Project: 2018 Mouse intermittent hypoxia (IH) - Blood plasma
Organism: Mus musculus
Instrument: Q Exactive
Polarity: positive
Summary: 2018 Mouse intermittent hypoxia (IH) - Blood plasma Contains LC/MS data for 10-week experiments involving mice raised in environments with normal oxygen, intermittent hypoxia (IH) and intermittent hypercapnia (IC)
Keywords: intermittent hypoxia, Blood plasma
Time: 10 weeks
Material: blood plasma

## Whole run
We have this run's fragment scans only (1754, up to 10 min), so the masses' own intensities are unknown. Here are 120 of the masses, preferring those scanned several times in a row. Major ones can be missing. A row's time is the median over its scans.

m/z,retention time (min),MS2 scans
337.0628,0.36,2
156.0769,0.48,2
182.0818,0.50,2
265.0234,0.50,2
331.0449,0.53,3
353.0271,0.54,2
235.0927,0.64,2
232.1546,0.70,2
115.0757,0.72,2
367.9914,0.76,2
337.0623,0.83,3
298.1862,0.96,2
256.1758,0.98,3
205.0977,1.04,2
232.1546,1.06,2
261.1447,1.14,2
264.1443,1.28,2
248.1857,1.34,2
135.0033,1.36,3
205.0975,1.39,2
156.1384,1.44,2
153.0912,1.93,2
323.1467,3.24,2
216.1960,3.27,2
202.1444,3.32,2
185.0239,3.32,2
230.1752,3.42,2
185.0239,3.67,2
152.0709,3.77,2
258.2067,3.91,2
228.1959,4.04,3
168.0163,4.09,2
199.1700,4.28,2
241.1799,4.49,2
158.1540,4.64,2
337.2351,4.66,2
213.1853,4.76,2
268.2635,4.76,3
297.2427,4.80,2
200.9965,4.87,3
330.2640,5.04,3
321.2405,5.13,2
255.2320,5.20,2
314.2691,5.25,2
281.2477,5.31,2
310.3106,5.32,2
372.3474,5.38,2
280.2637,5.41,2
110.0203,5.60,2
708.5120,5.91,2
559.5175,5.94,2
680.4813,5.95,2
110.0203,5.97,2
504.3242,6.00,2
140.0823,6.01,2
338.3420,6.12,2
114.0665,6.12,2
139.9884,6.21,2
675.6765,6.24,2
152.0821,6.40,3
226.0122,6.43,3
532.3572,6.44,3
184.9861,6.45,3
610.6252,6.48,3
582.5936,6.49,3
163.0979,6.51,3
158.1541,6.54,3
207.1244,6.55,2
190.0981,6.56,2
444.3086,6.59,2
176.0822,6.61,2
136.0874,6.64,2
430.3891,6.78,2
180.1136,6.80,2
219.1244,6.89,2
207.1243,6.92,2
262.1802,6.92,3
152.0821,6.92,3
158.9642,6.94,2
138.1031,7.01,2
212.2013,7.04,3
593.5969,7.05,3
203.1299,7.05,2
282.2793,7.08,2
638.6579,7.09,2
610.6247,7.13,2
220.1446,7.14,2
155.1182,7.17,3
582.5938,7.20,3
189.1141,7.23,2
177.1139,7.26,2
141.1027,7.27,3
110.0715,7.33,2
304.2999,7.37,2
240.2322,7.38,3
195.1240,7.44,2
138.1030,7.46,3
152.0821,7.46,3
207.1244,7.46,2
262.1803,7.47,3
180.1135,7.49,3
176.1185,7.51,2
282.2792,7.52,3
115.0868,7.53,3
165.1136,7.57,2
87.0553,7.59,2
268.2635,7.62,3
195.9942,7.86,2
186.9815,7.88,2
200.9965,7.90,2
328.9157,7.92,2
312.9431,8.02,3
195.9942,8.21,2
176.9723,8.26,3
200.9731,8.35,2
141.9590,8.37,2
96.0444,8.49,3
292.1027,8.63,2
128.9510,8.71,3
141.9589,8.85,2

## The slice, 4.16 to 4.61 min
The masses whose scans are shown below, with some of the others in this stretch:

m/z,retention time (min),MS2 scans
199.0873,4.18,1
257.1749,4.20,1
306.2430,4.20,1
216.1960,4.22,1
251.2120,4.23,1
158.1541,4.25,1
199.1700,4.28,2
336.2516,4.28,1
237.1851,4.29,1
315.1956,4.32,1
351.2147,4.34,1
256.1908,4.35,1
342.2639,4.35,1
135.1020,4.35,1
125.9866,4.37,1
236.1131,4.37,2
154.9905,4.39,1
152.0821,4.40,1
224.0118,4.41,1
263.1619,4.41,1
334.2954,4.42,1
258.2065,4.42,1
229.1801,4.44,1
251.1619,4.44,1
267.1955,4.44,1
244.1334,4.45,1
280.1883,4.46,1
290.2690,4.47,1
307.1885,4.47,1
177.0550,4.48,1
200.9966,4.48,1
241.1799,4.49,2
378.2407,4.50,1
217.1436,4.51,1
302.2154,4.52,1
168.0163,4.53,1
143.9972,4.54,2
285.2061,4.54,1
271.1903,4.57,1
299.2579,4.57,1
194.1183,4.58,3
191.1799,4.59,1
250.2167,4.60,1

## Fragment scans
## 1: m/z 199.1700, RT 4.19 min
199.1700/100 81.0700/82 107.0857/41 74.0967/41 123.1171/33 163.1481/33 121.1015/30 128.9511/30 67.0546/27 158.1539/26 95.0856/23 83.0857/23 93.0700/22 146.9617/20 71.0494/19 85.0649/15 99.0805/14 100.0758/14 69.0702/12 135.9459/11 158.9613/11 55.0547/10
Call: Ion C12H23O2+, likely [M+H]+ of C12H22O2; structure open.
Assigned peaks: 55.0547 C4H7+; 67.0546 C5H7+; 69.0702 C5H9+; 71.0494 C4H7O+; 81.0700 C6H9+; 83.0857 C6H11+; 85.0649 C5H9O+; 93.0700 C7H9+; 95.0856 C7H11+; 99.0805 C6H11O+; 107.0857 C8H11+; 121.1015 C9H13+; 123.1171 C9H15+ loss of C3H8O2; 163.1481 C12H19+ loss of 2 H2O; 199.1700 C12H23O2+ (precursor)

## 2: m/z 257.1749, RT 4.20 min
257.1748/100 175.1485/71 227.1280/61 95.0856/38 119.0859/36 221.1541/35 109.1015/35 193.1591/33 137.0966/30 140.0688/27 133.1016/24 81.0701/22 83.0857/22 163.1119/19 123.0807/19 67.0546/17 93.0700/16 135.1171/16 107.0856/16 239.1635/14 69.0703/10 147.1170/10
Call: A weak lead: FA 14:2;O2, C14H24O4, [M+H]+.
Assigned peaks: 67.0546 C5H7+; 69.0703 C5H9+; 81.0701 C6H9+; 83.0857 C6H11+; 93.0700 C7H9+; 95.0856 C7H11+; 107.0856 C8H11+; 109.1015 C8H13+; 119.0859 C9H11+; 123.0807 C8H11O+; 133.1016 C10H13+; 135.1171 C10H15+; 137.0966 C9H13O+; 147.1170 C11H15+; 163.1119 C11H15O+; 175.1485 C13H19+; 193.1591 C13H21O+ loss of CH2O2 + H2O; 221.1541 C14H21O2+ loss of 2 H2O; 227.1280 C12H19O4+ loss of C2H6; 257.1748 C14H25O4+ (precursor)

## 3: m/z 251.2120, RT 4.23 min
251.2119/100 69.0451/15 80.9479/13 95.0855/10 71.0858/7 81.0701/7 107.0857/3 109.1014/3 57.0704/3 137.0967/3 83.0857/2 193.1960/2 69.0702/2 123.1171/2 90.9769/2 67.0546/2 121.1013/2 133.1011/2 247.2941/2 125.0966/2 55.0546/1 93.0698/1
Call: [M+H]+ of C15H26N2O; best candidate, uncertain: 1-imidazol-1-yldodecan-3-one, CCCCCCCCCC(=O)CCn1ccnc1.
Assigned peaks: 55.0546 C4H7+; 57.0704 C4H9+; 67.0546 C5H7+; 69.0451 C3H5N2+; 69.0702 C5H9+; 71.0858 C5H11+; 81.0701 C6H9+; 83.0857 C6H11+; 93.0698 C7H9+; 95.0855 C7H11+; 107.0857 C8H11+; 109.1014 C8H13+; 121.1013 C9H13+; 123.1171 C9H15+; 125.0966 C8H13O+; 133.1011 C10H13+; 137.0967 C9H13O+; 193.1960 C14H25+ loss of CH2N2O; 251.2119 C15H27N2O+ (precursor)
Chance of each structure for C15H26N2O [M+H]+: 1-imidazol-1-yldodecan-3-one, CCCCCCCCCC(=O)CCn1ccnc1: 50%; something else: 50%

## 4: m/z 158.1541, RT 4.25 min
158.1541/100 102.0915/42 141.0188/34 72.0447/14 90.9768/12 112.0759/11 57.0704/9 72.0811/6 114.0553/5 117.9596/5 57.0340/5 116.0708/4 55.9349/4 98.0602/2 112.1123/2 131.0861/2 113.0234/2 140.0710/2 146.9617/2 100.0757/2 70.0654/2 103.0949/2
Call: Ion C9H20NO+, likely [M+H]+ of C9H19NO; structure open.
Assigned peaks: 57.0340 C3H5O+; 57.0704 C4H9+; 70.0654 C4H8N+ loss of C5H12O; 72.0447 C3H6NO+ loss of C6H14; 72.0811 C4H10N+ loss of C5H10O; 100.0757 C5H10NO+ loss of C4H10; 102.0915 C5H12NO+ loss of C4H8; 112.1123 C7H14N+ loss of C2H6O; 158.1541 C9H20NO+ (precursor)

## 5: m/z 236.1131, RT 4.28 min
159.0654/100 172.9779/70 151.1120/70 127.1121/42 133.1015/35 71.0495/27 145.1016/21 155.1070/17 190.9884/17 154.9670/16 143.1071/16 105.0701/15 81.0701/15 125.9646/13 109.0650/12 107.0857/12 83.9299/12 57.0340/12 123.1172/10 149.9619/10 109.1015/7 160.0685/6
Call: [M+NH4]+ of C9H14O6; a weak lead is triacetin, CC(=O)OCC(COC(C)=O)OC(C)=O or something close to it.

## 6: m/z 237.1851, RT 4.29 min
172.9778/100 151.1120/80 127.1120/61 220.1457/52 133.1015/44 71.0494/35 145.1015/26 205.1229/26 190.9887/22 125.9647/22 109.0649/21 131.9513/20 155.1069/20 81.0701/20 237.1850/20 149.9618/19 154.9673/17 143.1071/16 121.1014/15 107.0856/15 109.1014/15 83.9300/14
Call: Composition C15H25O2+; not identified further.
Assigned peaks: 71.0494 C4H7O+; 81.0701 C6H9+; 107.0856 C8H11+; 109.0649 C7H9O+; 109.1014 C8H13+; 121.1014 C9H13+; 127.1120 C8H15O+; 133.1015 C10H13+; 143.1071 C8H15O2+ loss of C7H10; 151.1120 C10H15O+ loss of C5H10O; 155.1069 C9H15O2+ loss of C6H10; 237.1850 C15H25O2+ (precursor)

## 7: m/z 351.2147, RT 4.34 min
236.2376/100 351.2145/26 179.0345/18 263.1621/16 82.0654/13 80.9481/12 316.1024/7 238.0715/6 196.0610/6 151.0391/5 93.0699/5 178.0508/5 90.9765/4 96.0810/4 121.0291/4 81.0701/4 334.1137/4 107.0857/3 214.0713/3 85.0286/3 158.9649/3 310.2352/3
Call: Ion C18H32NaO5+, likely [M+Na]+ of C18H32O5; structure open. Some main peaks are unassigned, so the spectrum may be mixed.

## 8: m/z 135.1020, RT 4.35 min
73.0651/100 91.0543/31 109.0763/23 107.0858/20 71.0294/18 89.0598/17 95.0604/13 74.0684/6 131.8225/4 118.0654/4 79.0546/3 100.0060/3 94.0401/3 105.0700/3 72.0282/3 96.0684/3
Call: Likely 2-(2-Ethoxyethoxy)ethanol, CCOCCOCCO (C6H14O3, [M+H]+). A better scan would help confirm this.
Assigned peaks: 73.0651 C4H9O+ from *CCOCC; 89.0598 C4H9O2+ loss of C2H6O
Chance of each structure for C6H14O3 [M+H]+: 2-(2-Ethoxyethoxy)ethanol, CCOCCOCCO: 76%; something else: 24%

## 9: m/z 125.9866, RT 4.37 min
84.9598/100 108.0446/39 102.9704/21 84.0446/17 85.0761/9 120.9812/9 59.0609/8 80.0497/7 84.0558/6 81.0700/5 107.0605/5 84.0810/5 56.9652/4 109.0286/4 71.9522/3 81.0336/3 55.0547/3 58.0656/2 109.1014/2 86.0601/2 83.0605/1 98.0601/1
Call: Probably not a sample metabolite as such: calcium adduct ion, CaC3H4NO2+.

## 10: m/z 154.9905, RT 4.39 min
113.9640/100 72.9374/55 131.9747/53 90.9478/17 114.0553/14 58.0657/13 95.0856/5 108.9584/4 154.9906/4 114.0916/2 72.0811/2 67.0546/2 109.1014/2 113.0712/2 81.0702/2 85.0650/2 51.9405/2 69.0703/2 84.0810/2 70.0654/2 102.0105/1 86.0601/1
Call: Likely inorganic or metal-containing ion.

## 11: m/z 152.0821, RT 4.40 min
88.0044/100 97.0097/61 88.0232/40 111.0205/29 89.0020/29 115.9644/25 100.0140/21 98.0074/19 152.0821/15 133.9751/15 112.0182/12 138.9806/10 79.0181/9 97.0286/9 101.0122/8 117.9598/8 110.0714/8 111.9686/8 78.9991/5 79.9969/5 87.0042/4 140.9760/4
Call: Ion formula probably C7H10N3O+. This spectrum alone may not be enough to confirm it. Some main peaks are unassigned, so the spectrum may be mixed.

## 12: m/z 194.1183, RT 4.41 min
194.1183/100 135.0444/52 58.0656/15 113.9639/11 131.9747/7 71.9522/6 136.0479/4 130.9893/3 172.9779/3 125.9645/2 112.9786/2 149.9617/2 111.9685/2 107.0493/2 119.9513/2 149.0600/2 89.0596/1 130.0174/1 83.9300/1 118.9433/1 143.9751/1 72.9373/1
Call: Ion formula probably C11H16NO2+. A better scan would help confirm this.
Assigned peaks: 58.0656 C3H8N+; 135.0444 C8H7O2+ loss of C3H9N; 194.1183 C11H16NO2+ (precursor)
Chance of each structure for C11H15NO2 [M+H]+: Butyl 4-aminobenzoate, CCCCOC(=O)c1ccc(N)cc1: 8%; 1,3-Benzodioxolylbutanamine, CCC(N)Cc1ccc2c(c1)OCO2: 3%; something else: 89%

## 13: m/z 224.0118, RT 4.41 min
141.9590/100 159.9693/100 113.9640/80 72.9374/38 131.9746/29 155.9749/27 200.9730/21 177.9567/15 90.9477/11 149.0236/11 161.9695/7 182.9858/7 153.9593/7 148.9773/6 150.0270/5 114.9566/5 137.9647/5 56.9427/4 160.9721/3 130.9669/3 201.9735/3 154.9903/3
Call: Likely inorganic or metal-containing ion.

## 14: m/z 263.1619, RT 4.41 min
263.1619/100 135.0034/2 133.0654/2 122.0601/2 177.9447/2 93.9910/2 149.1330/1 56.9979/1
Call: Composition C14H24NaO3+; not identified further. Another ion of the same compound would help confirm this.

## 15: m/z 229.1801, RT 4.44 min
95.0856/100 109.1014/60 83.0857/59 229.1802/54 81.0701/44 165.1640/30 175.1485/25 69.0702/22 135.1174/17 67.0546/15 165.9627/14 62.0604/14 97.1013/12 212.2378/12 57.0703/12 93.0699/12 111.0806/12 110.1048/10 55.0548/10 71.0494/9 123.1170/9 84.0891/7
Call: Ion C13H25O3+, likely [M+H]+ of C13H24O3; structure open.
Assigned peaks: 55.0548 C4H7+; 57.0703 C4H9+; 67.0546 C5H7+; 69.0702 C5H9+; 71.0494 C4H7O+; 81.0701 C6H9+; 83.0857 C6H11+; 93.0699 C7H9+; 95.0856 C7H11+; 97.1013 C7H13+; 109.1014 C8H13+; 111.0806 C7H11O+; 123.1170 C9H15+; 135.1174 C10H15+; 165.1640 C12H21+ loss of CH2O2 + H2O; 175.1485 C13H19+ loss of 3 H2O; 229.1802 C13H25O3+ (precursor)
Chance of each structure for C13H24O3 [M+H]+: 12-keto tridecanoic acid, CC(=O)CCCCCCCCCCC(=O)O: 15%; something else: 85%

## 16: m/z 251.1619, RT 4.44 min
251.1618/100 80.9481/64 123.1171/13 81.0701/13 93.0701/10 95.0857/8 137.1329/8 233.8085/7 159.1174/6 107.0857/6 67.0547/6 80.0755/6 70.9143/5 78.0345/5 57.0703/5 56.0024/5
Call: Comes out with scan 15, and the two masses fit one molecule, C13H24O3, as [M+H]+ there and [M+Na]+ here. So this ion is probably C13H24NaO3+.

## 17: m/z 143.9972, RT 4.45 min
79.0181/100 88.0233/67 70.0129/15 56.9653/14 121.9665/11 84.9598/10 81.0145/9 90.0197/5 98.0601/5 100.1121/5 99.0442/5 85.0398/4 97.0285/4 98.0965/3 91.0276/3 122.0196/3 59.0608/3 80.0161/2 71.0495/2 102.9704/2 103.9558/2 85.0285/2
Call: Fragments with one fitting formula: 79.0181 C5H3O+.

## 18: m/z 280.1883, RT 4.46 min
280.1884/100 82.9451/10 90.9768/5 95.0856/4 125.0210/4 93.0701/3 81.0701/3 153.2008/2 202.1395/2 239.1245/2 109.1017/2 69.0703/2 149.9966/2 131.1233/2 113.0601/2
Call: Composition C14H27NNaO3+; not identified further. Another ion of the same compound would help confirm this.

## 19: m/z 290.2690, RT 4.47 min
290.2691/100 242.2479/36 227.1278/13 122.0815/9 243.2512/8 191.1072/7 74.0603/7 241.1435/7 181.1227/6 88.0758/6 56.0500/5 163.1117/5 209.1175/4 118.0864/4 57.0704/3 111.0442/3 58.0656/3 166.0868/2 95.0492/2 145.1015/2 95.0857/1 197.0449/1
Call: Ion formula probably C16H36NO3+.
Assigned peaks: 56.0500 C3H6N+; 57.0704 C4H9+; 58.0656 C3H8N+; 74.0603 C3H8NO+; 88.0758 C4H10NO+; 95.0492 C6H7O+; 95.0857 C7H11+; 118.0864 C5H12NO2+; 122.0815 C4H12NO3+; 242.2479 C15H32NO+ loss of CH4O2; 290.2691 C16H36NO3+ (precursor)

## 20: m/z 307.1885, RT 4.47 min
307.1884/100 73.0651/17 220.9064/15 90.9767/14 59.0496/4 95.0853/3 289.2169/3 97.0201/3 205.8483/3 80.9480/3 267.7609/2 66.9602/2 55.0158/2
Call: Composition C16H28NaO4+; not identified further. Another ion of the same compound would help confirm this.

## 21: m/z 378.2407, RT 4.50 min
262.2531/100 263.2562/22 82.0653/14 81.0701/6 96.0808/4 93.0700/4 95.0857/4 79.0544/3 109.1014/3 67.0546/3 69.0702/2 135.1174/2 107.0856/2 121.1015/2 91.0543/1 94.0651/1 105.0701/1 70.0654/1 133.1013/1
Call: Composition C18H37NO5P+; not identified further. Some main peaks are unassigned, so the spectrum may be mixed.

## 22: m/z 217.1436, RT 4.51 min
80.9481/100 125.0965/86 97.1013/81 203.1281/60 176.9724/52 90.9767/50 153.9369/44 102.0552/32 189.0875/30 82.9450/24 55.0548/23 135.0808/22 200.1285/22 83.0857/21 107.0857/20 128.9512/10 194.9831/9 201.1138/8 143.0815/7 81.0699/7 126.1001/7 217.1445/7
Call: Ion C11H21O4+, likely [M+H]+ of C11H20O4; structure open. Some main peaks are unassigned, so the spectrum may be mixed.

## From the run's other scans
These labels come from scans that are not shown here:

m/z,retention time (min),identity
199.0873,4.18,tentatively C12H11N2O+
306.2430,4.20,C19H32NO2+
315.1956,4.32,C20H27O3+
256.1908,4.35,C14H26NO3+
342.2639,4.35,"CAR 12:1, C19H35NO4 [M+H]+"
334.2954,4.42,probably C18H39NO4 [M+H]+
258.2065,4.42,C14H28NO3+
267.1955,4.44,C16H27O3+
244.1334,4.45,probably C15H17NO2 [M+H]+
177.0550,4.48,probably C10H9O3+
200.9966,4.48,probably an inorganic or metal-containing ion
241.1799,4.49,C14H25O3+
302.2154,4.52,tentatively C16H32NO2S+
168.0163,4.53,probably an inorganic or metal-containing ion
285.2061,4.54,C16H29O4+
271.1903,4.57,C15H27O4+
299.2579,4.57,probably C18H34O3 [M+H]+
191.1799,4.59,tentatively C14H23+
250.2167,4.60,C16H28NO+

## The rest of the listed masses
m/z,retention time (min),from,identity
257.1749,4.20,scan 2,"tentatively FA 14:2;O2, C14H24O4 [M+H]+"
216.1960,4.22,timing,probably [M+NH4]+ of the molecule that gives 199.1700 (C12H22O2)
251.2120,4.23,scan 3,"tentatively 1-imidazol-1-yldodecan-3-one, C15H26N2O [M+H]+"
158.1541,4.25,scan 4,probably C9H19NO [M+H]+
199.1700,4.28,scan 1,probably C12H22O2 [M+H]+
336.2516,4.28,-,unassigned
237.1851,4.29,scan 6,C15H25O2+
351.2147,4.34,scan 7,probably C18H32O5 [M+Na]+ (the spectrum may be mixed)
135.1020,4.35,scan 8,"likely 2-(2-Ethoxyethoxy)ethanol, C6H14O3 [M+H]+, usually a lab contaminant"
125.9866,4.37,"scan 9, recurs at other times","probably a calcium adduct ion (perhaps background, or a peak's tail)"
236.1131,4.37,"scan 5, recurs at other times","tentatively triacetin or an isomer, C9H14O6 [M+NH4]+ (perhaps background, or a peak's tail)"
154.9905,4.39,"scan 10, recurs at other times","probably an inorganic or metal-containing ion (perhaps background, or a peak's tail)"
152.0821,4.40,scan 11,tentatively C7H10N3O+ (the spectrum may be mixed)
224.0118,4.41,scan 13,probably an inorganic or metal-containing ion
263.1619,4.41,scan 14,probably C14H24NaO3+
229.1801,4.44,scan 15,probably C13H24O3 [M+H]+
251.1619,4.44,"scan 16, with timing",probably [M+Na]+ of the molecule that gives 229.1801 (C13H24O3)
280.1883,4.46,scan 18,probably C14H27NNaO3+
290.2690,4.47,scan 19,tentatively C16H36NO3+
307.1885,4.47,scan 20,probably C16H28NaO4+
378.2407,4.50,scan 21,probably C18H37NO5P+ (the spectrum may be mixed)
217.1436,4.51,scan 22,probably C11H20O4 [M+H]+ (the spectrum may be mixed)
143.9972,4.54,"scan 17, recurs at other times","unassigned (perhaps background, or a peak's tail)"
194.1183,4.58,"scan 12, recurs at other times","tentatively C11H16NO2+ (perhaps background, or a peak's tail)"

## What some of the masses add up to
- At 4.28 min, 2 masses probably come from one molecule, C12H22O2: 199.1700 [M+H]+ and 216.1960 [M+NH4]+.
- At 4.44 min, 2 masses probably come from one molecule, C13H24O3: 229.1801 [M+H]+ and 251.1619 [M+Na]+.